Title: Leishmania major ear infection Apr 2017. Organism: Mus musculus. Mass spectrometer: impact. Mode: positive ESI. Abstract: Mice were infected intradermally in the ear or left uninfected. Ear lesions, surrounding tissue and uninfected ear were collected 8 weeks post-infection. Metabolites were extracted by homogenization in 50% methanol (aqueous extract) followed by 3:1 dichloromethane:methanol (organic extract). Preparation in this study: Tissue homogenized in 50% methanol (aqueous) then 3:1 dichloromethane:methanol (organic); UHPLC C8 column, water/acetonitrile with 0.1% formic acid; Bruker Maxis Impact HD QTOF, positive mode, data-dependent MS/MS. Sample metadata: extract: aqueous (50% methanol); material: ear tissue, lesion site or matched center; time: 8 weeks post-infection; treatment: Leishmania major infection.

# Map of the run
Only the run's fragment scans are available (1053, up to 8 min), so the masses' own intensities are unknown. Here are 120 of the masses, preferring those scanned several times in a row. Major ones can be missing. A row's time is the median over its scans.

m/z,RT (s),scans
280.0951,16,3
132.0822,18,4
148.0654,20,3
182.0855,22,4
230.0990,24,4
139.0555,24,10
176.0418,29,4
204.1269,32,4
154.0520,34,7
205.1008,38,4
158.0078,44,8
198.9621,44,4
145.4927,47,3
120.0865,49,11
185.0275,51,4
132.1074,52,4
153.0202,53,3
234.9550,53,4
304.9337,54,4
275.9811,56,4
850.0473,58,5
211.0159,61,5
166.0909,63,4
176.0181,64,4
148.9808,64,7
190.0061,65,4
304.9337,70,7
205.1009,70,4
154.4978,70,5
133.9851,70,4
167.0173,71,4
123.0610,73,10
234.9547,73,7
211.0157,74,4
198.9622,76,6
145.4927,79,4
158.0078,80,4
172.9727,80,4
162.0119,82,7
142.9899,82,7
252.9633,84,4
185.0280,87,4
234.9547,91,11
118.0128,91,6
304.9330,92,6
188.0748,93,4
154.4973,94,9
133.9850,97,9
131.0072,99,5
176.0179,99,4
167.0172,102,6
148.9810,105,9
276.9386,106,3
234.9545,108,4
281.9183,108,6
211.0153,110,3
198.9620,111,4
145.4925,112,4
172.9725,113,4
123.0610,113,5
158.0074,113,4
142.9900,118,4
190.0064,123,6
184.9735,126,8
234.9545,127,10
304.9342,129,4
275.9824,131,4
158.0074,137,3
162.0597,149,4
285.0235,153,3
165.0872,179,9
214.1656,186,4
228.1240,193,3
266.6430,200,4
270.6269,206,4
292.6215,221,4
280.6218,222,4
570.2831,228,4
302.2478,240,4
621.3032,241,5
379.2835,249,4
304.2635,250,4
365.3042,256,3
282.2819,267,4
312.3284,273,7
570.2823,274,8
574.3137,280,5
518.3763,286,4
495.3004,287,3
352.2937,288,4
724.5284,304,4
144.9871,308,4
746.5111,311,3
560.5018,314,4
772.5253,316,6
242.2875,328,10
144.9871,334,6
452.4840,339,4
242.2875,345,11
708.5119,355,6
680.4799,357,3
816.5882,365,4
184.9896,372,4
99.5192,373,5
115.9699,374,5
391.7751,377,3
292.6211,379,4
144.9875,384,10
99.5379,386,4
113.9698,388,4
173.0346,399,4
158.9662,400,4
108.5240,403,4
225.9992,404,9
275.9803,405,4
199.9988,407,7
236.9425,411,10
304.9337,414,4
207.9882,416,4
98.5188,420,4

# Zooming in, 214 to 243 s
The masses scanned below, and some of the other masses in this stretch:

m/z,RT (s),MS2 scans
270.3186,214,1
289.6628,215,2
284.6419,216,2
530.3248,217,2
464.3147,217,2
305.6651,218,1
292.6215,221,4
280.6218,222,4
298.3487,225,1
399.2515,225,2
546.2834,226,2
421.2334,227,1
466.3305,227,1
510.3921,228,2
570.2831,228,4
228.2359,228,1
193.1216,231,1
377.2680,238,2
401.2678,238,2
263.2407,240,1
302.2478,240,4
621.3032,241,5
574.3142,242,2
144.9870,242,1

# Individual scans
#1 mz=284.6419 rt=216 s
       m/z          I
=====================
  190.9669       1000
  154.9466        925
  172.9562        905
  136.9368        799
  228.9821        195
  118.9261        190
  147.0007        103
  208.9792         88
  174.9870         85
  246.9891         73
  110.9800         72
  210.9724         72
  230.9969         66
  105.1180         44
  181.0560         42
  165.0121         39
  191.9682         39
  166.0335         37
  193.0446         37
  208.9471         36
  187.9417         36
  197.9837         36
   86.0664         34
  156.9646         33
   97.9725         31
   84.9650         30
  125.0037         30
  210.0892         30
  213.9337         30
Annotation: Reads as inorganic or metal-containing ion.

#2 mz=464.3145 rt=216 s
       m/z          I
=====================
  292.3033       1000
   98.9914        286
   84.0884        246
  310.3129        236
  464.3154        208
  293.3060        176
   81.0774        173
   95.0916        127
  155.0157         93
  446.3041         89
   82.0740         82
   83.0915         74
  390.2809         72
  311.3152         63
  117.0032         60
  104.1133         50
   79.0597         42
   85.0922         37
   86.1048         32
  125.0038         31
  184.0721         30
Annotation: Likely the lipid LPE O-18:2 (C23H46NO6P, [M+H]+).
Annotated peaks:
  m/z 292.3033 C20H38N+
  m/z 310.3129 C20H40NO+
  m/z 390.2809 C20H41NO4P+
  m/z 446.3041 C23H45NO5P+
  m/z 464.3154 C23H47NO6P+ precursor

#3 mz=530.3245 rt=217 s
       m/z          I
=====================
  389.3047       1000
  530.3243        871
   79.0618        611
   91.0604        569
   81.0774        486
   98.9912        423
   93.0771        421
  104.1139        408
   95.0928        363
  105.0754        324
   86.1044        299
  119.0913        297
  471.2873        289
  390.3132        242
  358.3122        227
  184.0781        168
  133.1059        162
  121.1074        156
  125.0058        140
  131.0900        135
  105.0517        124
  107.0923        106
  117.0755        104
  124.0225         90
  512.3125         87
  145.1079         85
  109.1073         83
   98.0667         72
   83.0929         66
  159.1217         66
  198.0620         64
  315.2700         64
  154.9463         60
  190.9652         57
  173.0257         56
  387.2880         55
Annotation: Ion formula C27H49NO7P+; adduct and structure open. This scan alone may not settle the call.

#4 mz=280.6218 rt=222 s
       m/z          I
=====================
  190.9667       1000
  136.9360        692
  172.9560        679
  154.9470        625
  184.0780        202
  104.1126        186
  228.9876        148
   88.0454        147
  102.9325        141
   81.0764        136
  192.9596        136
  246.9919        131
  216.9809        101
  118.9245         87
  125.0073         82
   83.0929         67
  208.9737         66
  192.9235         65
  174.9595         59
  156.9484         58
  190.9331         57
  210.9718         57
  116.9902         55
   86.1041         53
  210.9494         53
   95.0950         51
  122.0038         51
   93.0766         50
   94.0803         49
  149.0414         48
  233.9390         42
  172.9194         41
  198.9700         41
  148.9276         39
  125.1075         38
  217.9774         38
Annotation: Reads as inorganic or metal-containing ion.

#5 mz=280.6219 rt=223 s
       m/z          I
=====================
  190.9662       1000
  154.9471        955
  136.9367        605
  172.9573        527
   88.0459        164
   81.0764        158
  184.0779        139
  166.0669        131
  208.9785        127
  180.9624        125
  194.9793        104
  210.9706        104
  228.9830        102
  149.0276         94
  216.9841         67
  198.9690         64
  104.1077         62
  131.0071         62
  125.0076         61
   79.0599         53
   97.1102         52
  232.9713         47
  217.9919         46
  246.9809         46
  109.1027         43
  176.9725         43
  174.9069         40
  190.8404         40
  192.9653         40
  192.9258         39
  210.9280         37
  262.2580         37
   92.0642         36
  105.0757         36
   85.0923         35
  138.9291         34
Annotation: Reads as inorganic or metal-containing ion.

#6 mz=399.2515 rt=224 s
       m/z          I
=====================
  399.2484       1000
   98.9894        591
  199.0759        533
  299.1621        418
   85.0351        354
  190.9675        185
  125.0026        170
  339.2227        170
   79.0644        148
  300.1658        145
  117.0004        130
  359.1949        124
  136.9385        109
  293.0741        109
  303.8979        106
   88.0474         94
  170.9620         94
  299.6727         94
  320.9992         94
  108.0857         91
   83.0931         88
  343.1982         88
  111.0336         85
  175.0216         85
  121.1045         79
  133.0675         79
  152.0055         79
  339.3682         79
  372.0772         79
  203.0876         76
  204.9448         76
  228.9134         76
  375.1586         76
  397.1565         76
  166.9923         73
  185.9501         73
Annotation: Tentative composition C18H40O7P+.

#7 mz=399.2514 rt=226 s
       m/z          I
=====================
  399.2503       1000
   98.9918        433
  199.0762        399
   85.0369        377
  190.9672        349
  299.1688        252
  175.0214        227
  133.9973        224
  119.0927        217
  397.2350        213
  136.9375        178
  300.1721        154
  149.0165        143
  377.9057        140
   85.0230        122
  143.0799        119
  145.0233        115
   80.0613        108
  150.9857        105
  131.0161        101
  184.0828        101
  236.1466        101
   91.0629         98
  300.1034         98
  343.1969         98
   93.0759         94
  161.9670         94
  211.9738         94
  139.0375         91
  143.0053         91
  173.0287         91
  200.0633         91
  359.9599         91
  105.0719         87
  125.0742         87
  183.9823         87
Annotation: Tentative composition C18H40O7P+. This scan alone may not settle the call.

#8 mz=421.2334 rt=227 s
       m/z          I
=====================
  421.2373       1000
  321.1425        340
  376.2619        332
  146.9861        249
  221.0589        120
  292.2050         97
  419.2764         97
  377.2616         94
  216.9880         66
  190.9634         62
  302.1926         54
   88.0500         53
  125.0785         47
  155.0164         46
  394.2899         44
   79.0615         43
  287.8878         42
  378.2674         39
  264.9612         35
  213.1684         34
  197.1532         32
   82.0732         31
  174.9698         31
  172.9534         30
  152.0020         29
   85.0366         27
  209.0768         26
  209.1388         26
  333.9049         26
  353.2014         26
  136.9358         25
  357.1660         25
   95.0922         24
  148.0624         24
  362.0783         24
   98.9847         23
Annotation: Tentatively Tri(butoxyethyl)phosphate, CCCCOCCOP(=O)(OCCOCCCC)OCCOCCCC (C18H39O7P, [M+Na]+).

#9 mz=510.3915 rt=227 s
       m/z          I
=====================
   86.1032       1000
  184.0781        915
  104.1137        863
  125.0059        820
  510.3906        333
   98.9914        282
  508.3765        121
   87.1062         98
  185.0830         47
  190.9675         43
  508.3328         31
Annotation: Ion formula C26H57NO6P+; adduct and structure open. Much of the strong signal is not assigned to this ion.

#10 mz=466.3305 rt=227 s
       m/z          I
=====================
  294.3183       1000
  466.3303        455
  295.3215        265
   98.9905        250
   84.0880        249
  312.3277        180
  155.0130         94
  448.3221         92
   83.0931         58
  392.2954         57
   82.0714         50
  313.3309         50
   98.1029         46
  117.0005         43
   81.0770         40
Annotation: A weak lead: LPE O-18:1, C23H48NO6P, [M+H]+. This scan alone may not settle the call.
Annotated peaks:
  m/z 294.3183 C20H40N+
  m/z 312.3277 C20H42NO+
  m/z 392.2954 C20H43NO4P+
  m/z 448.3221 C23H47NO5P+
  m/z 466.3303 C23H49NO6P+ precursor

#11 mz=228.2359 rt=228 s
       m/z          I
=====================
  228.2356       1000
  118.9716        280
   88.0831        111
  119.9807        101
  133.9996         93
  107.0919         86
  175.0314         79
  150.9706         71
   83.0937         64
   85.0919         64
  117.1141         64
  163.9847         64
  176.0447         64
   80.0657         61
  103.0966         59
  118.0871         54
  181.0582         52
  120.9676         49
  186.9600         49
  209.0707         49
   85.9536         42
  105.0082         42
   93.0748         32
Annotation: No formula scored well. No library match.

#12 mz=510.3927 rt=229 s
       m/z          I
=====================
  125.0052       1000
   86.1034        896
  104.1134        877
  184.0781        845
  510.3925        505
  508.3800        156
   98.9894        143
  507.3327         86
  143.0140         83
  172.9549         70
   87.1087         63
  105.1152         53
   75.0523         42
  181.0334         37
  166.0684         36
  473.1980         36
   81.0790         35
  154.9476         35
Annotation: Ion formula C26H57NO6P+; adduct and structure open. Much of the strong signal is not assigned to this ion.

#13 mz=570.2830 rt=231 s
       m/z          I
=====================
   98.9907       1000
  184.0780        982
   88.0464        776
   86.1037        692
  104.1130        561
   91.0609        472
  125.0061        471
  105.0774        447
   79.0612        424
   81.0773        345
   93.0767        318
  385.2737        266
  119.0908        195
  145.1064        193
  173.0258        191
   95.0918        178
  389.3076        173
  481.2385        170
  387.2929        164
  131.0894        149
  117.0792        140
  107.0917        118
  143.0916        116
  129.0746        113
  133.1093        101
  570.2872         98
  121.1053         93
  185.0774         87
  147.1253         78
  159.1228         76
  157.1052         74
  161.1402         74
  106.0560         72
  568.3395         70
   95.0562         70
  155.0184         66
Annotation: Tentative composition C28H45NO9P+. Much of the strong signal is not assigned to this ion.

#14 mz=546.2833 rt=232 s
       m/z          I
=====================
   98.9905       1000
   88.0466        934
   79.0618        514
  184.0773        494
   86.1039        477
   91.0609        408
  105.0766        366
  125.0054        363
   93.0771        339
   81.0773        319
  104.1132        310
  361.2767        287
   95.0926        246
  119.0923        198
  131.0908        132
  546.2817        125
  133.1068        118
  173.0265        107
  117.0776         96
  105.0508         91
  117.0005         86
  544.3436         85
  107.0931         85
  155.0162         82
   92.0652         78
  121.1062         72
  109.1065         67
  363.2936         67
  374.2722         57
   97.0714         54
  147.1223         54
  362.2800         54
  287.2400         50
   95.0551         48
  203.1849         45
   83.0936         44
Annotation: Tentative composition C24H46NNaO9P+. This ion alone may not settle the call.

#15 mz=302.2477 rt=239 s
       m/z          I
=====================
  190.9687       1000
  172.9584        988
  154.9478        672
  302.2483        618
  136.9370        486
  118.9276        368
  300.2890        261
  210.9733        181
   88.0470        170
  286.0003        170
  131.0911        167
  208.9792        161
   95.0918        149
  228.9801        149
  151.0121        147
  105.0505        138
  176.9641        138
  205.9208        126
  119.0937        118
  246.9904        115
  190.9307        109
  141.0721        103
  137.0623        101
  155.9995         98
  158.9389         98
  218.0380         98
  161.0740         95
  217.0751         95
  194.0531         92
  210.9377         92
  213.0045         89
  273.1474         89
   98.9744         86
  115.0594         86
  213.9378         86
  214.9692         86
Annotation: Tentative composition C20H32NO+. Much of the strong signal is not assigned to this ion.

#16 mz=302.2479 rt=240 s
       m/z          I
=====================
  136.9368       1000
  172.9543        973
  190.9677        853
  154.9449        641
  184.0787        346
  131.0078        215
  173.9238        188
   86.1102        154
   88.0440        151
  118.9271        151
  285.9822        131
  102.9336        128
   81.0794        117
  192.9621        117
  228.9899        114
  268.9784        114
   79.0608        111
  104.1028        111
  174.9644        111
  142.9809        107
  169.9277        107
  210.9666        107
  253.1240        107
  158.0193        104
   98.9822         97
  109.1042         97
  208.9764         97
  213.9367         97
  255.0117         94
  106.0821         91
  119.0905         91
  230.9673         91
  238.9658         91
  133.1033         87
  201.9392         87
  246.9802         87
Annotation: Tentative composition C20H32NO+. This scan alone may not settle the call. Much of the strong signal is not assigned to this ion.

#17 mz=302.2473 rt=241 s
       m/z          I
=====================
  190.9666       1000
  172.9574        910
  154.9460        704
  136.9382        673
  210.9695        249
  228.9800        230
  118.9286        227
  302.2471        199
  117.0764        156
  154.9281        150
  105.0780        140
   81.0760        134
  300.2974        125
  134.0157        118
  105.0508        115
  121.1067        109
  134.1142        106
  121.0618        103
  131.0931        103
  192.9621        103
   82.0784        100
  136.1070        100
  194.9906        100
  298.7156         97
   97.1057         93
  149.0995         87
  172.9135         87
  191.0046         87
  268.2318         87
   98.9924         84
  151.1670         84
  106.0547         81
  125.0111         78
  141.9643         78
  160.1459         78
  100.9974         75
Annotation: Tentative composition C20H32NO+. This scan alone may not settle the call. Much of the strong signal is not assigned to this ion.

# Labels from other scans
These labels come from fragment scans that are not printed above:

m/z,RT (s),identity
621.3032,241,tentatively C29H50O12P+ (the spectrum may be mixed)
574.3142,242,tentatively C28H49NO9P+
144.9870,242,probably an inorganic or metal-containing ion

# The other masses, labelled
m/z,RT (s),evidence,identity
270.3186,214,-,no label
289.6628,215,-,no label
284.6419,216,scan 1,probably an inorganic or metal-containing ion
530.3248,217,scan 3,probably C27H49NO7P+
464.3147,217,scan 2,"likely LPE O-18:2, C23H46NO6P [M+H]+"
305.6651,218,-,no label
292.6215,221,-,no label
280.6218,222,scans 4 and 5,probably an inorganic or metal-containing ion
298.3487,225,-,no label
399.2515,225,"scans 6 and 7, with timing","probably [M+H]+ of the molecule that gives 421.2334 (tentatively Tri(butoxyethyl)phosphate), usually a lab contaminant"
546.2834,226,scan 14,tentatively C24H46NNaO9P+
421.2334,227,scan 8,"tentatively Tri(butoxyethyl)phosphate, C18H39O7P [M+Na]+, usually a lab contaminant"
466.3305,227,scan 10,"tentatively LPE O-18:1, C23H48NO6P [M+H]+"
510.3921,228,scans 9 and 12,probably C26H57NO6P+ (the spectrum may be mixed)
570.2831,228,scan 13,tentatively C28H45NO9P+ (the spectrum may be mixed)
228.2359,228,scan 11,no label
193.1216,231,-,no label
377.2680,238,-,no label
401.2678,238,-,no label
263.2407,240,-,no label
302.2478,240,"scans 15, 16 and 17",tentatively C20H32NO+ (the spectrum may be mixed)

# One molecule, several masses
- At 227 s, 2 masses probably come from one molecule, tentatively Tri(butoxyethyl)phosphate (C18H39O7P), usually a lab contaminant: 421.2334 [M+Na]+ and 399.2515 [M+H]+.